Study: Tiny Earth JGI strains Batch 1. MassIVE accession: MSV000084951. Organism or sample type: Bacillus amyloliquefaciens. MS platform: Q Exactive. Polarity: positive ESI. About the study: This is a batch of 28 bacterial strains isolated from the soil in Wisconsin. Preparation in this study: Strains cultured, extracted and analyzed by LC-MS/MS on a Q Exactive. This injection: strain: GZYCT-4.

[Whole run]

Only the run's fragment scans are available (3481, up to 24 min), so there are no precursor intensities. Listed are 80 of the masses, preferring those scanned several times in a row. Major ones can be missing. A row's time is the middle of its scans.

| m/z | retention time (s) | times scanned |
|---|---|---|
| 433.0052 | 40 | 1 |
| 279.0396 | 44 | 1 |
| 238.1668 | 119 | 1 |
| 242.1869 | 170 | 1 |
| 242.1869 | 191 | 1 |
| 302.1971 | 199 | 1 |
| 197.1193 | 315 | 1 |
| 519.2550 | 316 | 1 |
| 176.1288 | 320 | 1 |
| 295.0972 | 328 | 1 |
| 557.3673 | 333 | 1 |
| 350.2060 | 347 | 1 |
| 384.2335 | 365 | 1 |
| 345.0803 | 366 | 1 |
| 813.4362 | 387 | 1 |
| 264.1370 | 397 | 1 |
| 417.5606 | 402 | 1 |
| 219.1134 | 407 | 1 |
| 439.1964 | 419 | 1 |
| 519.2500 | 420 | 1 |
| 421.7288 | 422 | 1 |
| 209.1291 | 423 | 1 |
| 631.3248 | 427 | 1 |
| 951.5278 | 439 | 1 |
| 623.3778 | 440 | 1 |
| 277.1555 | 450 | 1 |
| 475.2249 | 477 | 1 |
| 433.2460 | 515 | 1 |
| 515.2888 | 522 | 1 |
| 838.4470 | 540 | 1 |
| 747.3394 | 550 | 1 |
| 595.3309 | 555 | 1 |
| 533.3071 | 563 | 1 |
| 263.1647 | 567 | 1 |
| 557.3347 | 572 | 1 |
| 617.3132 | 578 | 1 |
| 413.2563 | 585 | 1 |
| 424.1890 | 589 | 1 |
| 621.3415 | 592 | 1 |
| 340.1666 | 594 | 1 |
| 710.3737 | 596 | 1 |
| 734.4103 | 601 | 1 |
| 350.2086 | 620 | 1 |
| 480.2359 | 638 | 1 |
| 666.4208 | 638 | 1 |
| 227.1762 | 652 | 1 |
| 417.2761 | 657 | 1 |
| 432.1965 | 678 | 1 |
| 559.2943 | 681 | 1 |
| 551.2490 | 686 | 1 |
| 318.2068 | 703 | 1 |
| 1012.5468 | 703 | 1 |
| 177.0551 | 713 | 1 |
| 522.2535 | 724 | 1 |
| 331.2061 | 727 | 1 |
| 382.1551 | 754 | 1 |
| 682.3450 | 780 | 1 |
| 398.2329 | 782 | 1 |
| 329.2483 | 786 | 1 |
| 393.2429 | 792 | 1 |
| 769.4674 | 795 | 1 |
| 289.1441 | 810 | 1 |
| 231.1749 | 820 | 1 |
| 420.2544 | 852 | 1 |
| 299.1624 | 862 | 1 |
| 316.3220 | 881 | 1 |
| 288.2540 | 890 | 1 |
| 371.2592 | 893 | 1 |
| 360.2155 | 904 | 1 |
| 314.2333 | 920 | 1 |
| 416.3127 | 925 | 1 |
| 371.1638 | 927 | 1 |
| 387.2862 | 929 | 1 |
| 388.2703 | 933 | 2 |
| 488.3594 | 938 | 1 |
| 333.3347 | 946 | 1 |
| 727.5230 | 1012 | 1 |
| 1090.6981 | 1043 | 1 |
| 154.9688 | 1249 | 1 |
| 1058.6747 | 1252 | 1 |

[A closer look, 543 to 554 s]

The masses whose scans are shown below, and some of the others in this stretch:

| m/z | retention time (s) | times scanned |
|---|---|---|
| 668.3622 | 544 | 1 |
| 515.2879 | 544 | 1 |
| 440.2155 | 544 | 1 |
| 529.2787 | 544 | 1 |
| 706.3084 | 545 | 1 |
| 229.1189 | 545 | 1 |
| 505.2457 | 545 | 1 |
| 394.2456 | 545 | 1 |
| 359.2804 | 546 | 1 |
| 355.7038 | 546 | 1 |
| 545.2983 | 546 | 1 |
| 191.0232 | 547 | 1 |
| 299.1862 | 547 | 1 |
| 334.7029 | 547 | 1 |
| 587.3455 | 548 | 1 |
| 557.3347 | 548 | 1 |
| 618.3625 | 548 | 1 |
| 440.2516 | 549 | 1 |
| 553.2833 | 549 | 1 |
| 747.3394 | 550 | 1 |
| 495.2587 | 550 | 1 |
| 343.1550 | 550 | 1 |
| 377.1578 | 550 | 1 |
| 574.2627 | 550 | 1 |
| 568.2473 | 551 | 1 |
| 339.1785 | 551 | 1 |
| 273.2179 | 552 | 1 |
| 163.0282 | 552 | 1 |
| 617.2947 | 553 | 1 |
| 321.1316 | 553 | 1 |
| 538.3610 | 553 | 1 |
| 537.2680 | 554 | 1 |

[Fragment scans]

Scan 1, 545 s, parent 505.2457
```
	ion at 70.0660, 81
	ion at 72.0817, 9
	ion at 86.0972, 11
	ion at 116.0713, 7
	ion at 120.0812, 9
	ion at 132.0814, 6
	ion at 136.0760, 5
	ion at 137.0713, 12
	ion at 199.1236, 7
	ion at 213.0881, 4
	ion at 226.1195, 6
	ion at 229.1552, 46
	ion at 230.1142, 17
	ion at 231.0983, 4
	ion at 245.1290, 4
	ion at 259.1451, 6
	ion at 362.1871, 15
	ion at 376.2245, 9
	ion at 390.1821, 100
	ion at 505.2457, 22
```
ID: Ion formula probably C28H33N4O5+.
Fragment ions: m/z 70.0660 C4H8N+; m/z 72.0817 C4H10N+; m/z 86.0972 C5H12N+; m/z 116.0713 C5H10NO2+; m/z 120.0812 C8H10N+; m/z 132.0814 C9H10N+; m/z 136.0760 C8H10NO+; m/z 137.0713 C7H9N2O+; m/z 199.1236 C13H15N2+; m/z 226.1195 C10H16N3O3+; m/z 229.1552 C11H21N2O3+; m/z 230.1142 C9H16N3O4+; m/z 245.1290 C14H17N2O2+; m/z 259.1451 C15H19N2O2+; m/z 362.1871 C22H24N3O2+; m/z 390.1821 C23H24N3O3+; m/z 505.2457 C28H33N4O5+ (precursor)

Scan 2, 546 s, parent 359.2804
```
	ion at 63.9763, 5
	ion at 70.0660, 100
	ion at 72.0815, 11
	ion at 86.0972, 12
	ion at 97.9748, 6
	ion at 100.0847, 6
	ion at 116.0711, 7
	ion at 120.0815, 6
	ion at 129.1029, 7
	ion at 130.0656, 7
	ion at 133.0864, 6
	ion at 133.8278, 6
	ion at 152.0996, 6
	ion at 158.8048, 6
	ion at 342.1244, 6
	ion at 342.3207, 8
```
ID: Low-mass fragments fit 133.0864 C6H13O3+, 130.0656 C9H8N+, 129.1029 C6H13N2O+, 120.0815 C8H10N+, 116.0711 C5H10NO2+, 86.0972 C5H12N+, 72.0815 C4H10N+.

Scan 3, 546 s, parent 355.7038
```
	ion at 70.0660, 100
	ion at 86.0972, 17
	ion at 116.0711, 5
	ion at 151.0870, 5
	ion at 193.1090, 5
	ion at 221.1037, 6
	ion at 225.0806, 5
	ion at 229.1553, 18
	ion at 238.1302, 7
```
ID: Low-mass fragments fit 151.0870 C8H11N2O+, 116.0711 C5H10NO2+, 86.0972 C5H12N+.

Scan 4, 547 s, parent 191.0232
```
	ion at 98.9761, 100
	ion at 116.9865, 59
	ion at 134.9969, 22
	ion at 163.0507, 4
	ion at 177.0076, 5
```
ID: Reads as calcium adduct ion (CaC5H11O5+).

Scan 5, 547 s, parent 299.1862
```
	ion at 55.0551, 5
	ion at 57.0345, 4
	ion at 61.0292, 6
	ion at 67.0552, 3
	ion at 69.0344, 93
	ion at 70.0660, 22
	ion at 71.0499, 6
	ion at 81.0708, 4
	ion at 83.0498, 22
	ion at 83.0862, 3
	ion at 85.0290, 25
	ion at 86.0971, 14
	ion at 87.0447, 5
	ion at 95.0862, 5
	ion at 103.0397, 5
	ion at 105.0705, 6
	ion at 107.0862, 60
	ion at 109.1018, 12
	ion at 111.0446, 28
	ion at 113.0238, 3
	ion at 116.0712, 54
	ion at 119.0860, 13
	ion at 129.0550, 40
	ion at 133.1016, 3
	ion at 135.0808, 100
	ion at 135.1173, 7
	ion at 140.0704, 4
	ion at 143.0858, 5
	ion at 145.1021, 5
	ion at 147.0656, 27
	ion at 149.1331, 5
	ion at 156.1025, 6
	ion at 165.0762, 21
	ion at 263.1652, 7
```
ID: Low-mass fragments fit 165.0762 C6H13O5+, 149.1331 C11H17+, 147.0656 C6H11O4+, 135.1173 C10H15+, 135.0808 C9H11O+, 129.0550 C6H9O3+, 119.0860 C9H11+, 111.0446 C6H7O2+, 109.1018 C8H13+, 107.0862 C8H11+, 105.0705 C8H9+, 103.0397 C4H7O3+, 95.0862 C7H11+, 86.0971 C5H12N+, 85.0290 C4H5O2+, 83.0498 C5H7O+.

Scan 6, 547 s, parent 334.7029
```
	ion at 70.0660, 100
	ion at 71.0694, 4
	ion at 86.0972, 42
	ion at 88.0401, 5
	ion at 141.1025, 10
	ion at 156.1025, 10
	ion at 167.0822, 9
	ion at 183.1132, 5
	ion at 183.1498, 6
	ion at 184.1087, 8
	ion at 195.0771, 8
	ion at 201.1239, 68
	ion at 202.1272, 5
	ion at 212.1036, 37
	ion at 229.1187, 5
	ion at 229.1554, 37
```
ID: Low-mass fragments fit 86.0972 C5H12N+.

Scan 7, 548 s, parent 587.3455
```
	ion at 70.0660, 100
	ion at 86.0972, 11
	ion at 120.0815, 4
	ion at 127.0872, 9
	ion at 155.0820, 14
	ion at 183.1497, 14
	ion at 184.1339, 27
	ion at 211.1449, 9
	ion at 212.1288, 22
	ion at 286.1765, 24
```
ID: Ion formula probably C31H47N4O7+. A better scan would help confirm this.
Fragment ions: m/z 70.0660 C4H8N+; m/z 86.0972 C5H12N+; m/z 127.0872 C6H11N2O+; m/z 155.0820 C7H11N2O2+; m/z 183.1497 C10H19N2O+; m/z 184.1339 C10H18NO2+; m/z 211.1449 C11H19N2O2+; m/z 212.1288 C11H18NO3+; m/z 286.1765 C13H24N3O4+

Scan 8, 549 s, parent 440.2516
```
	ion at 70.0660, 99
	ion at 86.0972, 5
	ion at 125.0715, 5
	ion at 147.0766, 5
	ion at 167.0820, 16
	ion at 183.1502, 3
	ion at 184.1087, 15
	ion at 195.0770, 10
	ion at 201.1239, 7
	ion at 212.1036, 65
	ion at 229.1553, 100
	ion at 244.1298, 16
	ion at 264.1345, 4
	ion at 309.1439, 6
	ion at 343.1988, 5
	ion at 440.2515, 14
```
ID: Ion C20H34N5O6+, likely [M+H]+ of C20H33N5O6; structure open. A better scan would help confirm this.
Fragment ions: m/z 70.0660 C4H8N+; m/z 86.0972 C5H12N+; m/z 125.0715 C6H9N2O+; m/z 147.0766 C5H11N2O3+; m/z 167.0820 C8H11N2O2+; m/z 184.1087 C8H14N3O2+; m/z 195.0770 C9H11N2O3+; m/z 201.1239 C9H17N2O3+; m/z 212.1036 C9H14N3O3+; m/z 229.1553 C11H21N2O3+; m/z 244.1298 C10H18N3O4+; m/z 264.1345 C13H18N3O3+; m/z 343.1988 C15H27N4O5+; m/z 440.2515 C20H34N5O6+ (precursor)

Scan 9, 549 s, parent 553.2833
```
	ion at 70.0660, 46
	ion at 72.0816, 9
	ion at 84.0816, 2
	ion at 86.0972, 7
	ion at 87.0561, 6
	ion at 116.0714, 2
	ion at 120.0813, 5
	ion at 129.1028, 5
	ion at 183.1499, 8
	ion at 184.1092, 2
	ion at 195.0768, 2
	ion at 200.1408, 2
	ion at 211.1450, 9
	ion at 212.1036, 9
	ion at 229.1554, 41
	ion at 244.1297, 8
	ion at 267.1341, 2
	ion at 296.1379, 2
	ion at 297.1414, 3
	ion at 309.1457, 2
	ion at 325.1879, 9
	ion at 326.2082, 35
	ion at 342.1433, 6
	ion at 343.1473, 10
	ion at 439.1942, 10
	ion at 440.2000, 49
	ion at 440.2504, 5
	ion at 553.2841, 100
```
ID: Low-mass fragments fit 129.1028 C6H13N2O+, 120.0813 C8H10N+, 87.0561 C3H7N2O+, 86.0972 C5H12N+.

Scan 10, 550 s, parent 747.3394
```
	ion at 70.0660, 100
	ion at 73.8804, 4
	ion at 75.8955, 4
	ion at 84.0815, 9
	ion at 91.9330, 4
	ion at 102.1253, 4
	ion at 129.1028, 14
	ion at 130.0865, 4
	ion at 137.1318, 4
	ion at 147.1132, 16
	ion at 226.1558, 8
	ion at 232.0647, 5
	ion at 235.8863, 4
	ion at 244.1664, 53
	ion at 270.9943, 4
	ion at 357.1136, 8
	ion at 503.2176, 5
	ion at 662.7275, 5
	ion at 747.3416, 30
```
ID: Ion formula probably C35H51N6O10S+.
Fragment ions: m/z 70.0660 C4H8N+; m/z 84.0815 C5H10N+; m/z 129.1028 C6H13N2O+; m/z 130.0865 C6H12NO2+; m/z 147.1132 C6H15N2O2+; m/z 226.1558 C11H20N3O2+; m/z 232.0647 C9H14NO4S+; m/z 244.1664 C11H22N3O3+; m/z 747.3416 C35H51N6O10S+ (precursor)

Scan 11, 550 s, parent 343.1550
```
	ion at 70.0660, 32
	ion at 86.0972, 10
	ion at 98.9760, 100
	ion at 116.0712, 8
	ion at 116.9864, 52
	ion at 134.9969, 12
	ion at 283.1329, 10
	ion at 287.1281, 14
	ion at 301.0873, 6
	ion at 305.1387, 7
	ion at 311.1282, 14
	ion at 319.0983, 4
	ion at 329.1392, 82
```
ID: Neutral losses: CH4O to 311.1282, C2H4O2 to 283.1329. Low-mass fragments fit 116.0712 C5H10NO2+, 86.0972 C5H12N+.

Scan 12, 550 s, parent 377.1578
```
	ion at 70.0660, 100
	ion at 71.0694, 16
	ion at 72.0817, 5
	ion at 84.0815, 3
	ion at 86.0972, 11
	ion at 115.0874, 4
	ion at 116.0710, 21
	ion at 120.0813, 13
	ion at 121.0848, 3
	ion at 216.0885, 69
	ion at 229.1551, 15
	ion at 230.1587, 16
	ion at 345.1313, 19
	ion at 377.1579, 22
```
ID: Neutral losses: CH4O to 345.1313. Low-mass fragments fit 120.0813 C8H10N+, 116.0710 C5H10NO2+, 86.0972 C5H12N+.

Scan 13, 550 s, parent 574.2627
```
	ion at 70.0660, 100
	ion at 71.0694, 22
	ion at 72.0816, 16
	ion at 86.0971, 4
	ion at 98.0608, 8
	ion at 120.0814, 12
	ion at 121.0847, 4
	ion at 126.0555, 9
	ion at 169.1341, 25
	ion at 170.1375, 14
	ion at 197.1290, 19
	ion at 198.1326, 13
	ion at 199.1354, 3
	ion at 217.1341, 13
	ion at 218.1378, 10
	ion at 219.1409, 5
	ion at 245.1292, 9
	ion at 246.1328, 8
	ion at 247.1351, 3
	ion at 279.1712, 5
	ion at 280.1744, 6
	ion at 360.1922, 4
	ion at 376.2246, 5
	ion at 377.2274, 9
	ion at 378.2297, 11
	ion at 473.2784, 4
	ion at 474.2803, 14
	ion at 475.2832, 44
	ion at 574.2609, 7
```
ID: Low-mass fragments fit 169.1341 C9H17N2O+, 126.0555 C6H8NO2+, 120.0814 C8H10N+, 98.0608 C5H8NO+.

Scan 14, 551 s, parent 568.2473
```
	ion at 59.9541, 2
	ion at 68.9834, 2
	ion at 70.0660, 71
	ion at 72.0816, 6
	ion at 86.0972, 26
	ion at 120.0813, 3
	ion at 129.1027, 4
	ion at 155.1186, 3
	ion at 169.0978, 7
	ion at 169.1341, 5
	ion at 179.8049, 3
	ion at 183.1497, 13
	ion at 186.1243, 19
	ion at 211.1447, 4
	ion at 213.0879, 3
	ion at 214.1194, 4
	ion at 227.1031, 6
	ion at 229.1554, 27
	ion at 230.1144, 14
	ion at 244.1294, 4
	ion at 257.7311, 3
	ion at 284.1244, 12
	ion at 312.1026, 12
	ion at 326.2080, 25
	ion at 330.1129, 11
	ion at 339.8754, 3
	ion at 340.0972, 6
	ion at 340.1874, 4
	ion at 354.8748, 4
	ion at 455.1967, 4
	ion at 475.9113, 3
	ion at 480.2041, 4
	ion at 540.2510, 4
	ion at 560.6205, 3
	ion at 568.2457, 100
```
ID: Ion formula probably C25H38N5O8S+.
Fragment ions: m/z 70.0660 C4H8N+; m/z 72.0816 C4H10N+; m/z 86.0972 C5H12N+; m/z 120.0813 C8H10N+; m/z 129.1027 C6H13N2O+; m/z 155.1186 C8H15N2O+; m/z 169.0978 C8H13N2O2+; m/z 169.1341 C9H17N2O+; m/z 183.1497 C10H19N2O+; m/z 186.1243 C8H16N3O2+; m/z 211.1447 C11H19N2O2+; m/z 213.0879 C9H13N2O4+; m/z 214.1194 C9H16N3O3+; m/z 227.1031 C10H15N2O4+; m/z 229.1554 C11H21N2O3+; m/z 230.1144 C9H16N3O4+; m/z 244.1294 C10H18N3O4+; m/z 326.2080 C16H28N3O4+; m/z 330.1129 C13H20N3O5S+; m/z 340.0972 C14H18N3O5S+; m/z 340.1874 C16H26N3O5+; m/z 455.1967 C20H31N4O6S+; m/z 540.2510 C24H38N5O7S+; m/z 568.2457 C25H38N5O8S+ (precursor)

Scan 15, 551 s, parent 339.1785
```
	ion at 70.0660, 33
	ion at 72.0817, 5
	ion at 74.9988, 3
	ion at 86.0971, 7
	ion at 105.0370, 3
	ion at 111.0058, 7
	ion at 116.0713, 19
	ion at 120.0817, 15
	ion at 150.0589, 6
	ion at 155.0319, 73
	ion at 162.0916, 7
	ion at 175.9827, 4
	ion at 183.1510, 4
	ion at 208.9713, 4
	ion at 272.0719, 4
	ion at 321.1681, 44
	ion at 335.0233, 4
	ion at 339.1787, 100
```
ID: Neutral losses: H2O to 321.1681. Low-mass fragments fit 162.0916 C10H12NO+, 120.0817 C8H10N+, 116.0713 C5H10NO2+, 86.0971 C5H12N+.

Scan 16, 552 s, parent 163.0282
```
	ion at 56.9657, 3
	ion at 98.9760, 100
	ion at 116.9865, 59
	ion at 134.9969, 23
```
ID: Reads as inorganic or metal-containing ion.

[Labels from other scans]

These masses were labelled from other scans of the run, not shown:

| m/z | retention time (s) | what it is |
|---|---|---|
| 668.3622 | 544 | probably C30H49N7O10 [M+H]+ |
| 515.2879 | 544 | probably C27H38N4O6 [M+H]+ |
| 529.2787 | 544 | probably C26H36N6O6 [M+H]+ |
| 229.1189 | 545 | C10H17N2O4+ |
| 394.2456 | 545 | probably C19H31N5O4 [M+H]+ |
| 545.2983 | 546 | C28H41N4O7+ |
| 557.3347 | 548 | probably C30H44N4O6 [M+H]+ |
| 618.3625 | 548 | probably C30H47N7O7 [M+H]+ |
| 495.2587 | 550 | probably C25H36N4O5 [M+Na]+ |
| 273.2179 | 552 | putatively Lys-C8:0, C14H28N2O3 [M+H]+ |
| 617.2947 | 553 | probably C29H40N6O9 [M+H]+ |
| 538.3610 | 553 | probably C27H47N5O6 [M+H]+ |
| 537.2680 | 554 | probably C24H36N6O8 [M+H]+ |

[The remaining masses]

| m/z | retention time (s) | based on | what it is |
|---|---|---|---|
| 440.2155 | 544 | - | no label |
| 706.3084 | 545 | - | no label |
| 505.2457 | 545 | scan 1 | tentatively C28H33N4O5+ |
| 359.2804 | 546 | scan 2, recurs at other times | no label (perhaps background, or a peak's tail) |
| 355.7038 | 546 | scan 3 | no label |
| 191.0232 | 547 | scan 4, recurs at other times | probably a calcium adduct ion (perhaps background, or a peak's tail) |
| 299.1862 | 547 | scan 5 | no label |
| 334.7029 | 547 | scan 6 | no label |
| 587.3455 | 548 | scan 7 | tentatively C31H47N4O7+ |
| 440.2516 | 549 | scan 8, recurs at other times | probably C20H33N5O6 [M+H]+ (perhaps background, or a peak's tail) |
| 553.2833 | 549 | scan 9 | no label |
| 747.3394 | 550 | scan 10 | tentatively C35H51N6O10S+ |
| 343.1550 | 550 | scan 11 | no label |
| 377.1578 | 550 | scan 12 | no label |
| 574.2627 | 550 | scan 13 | no label |
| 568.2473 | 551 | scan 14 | tentatively C25H38N5O8S+ |
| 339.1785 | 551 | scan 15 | no label |
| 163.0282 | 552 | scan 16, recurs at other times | probably an inorganic or metal-containing ion (perhaps background, or a peak's tail) |
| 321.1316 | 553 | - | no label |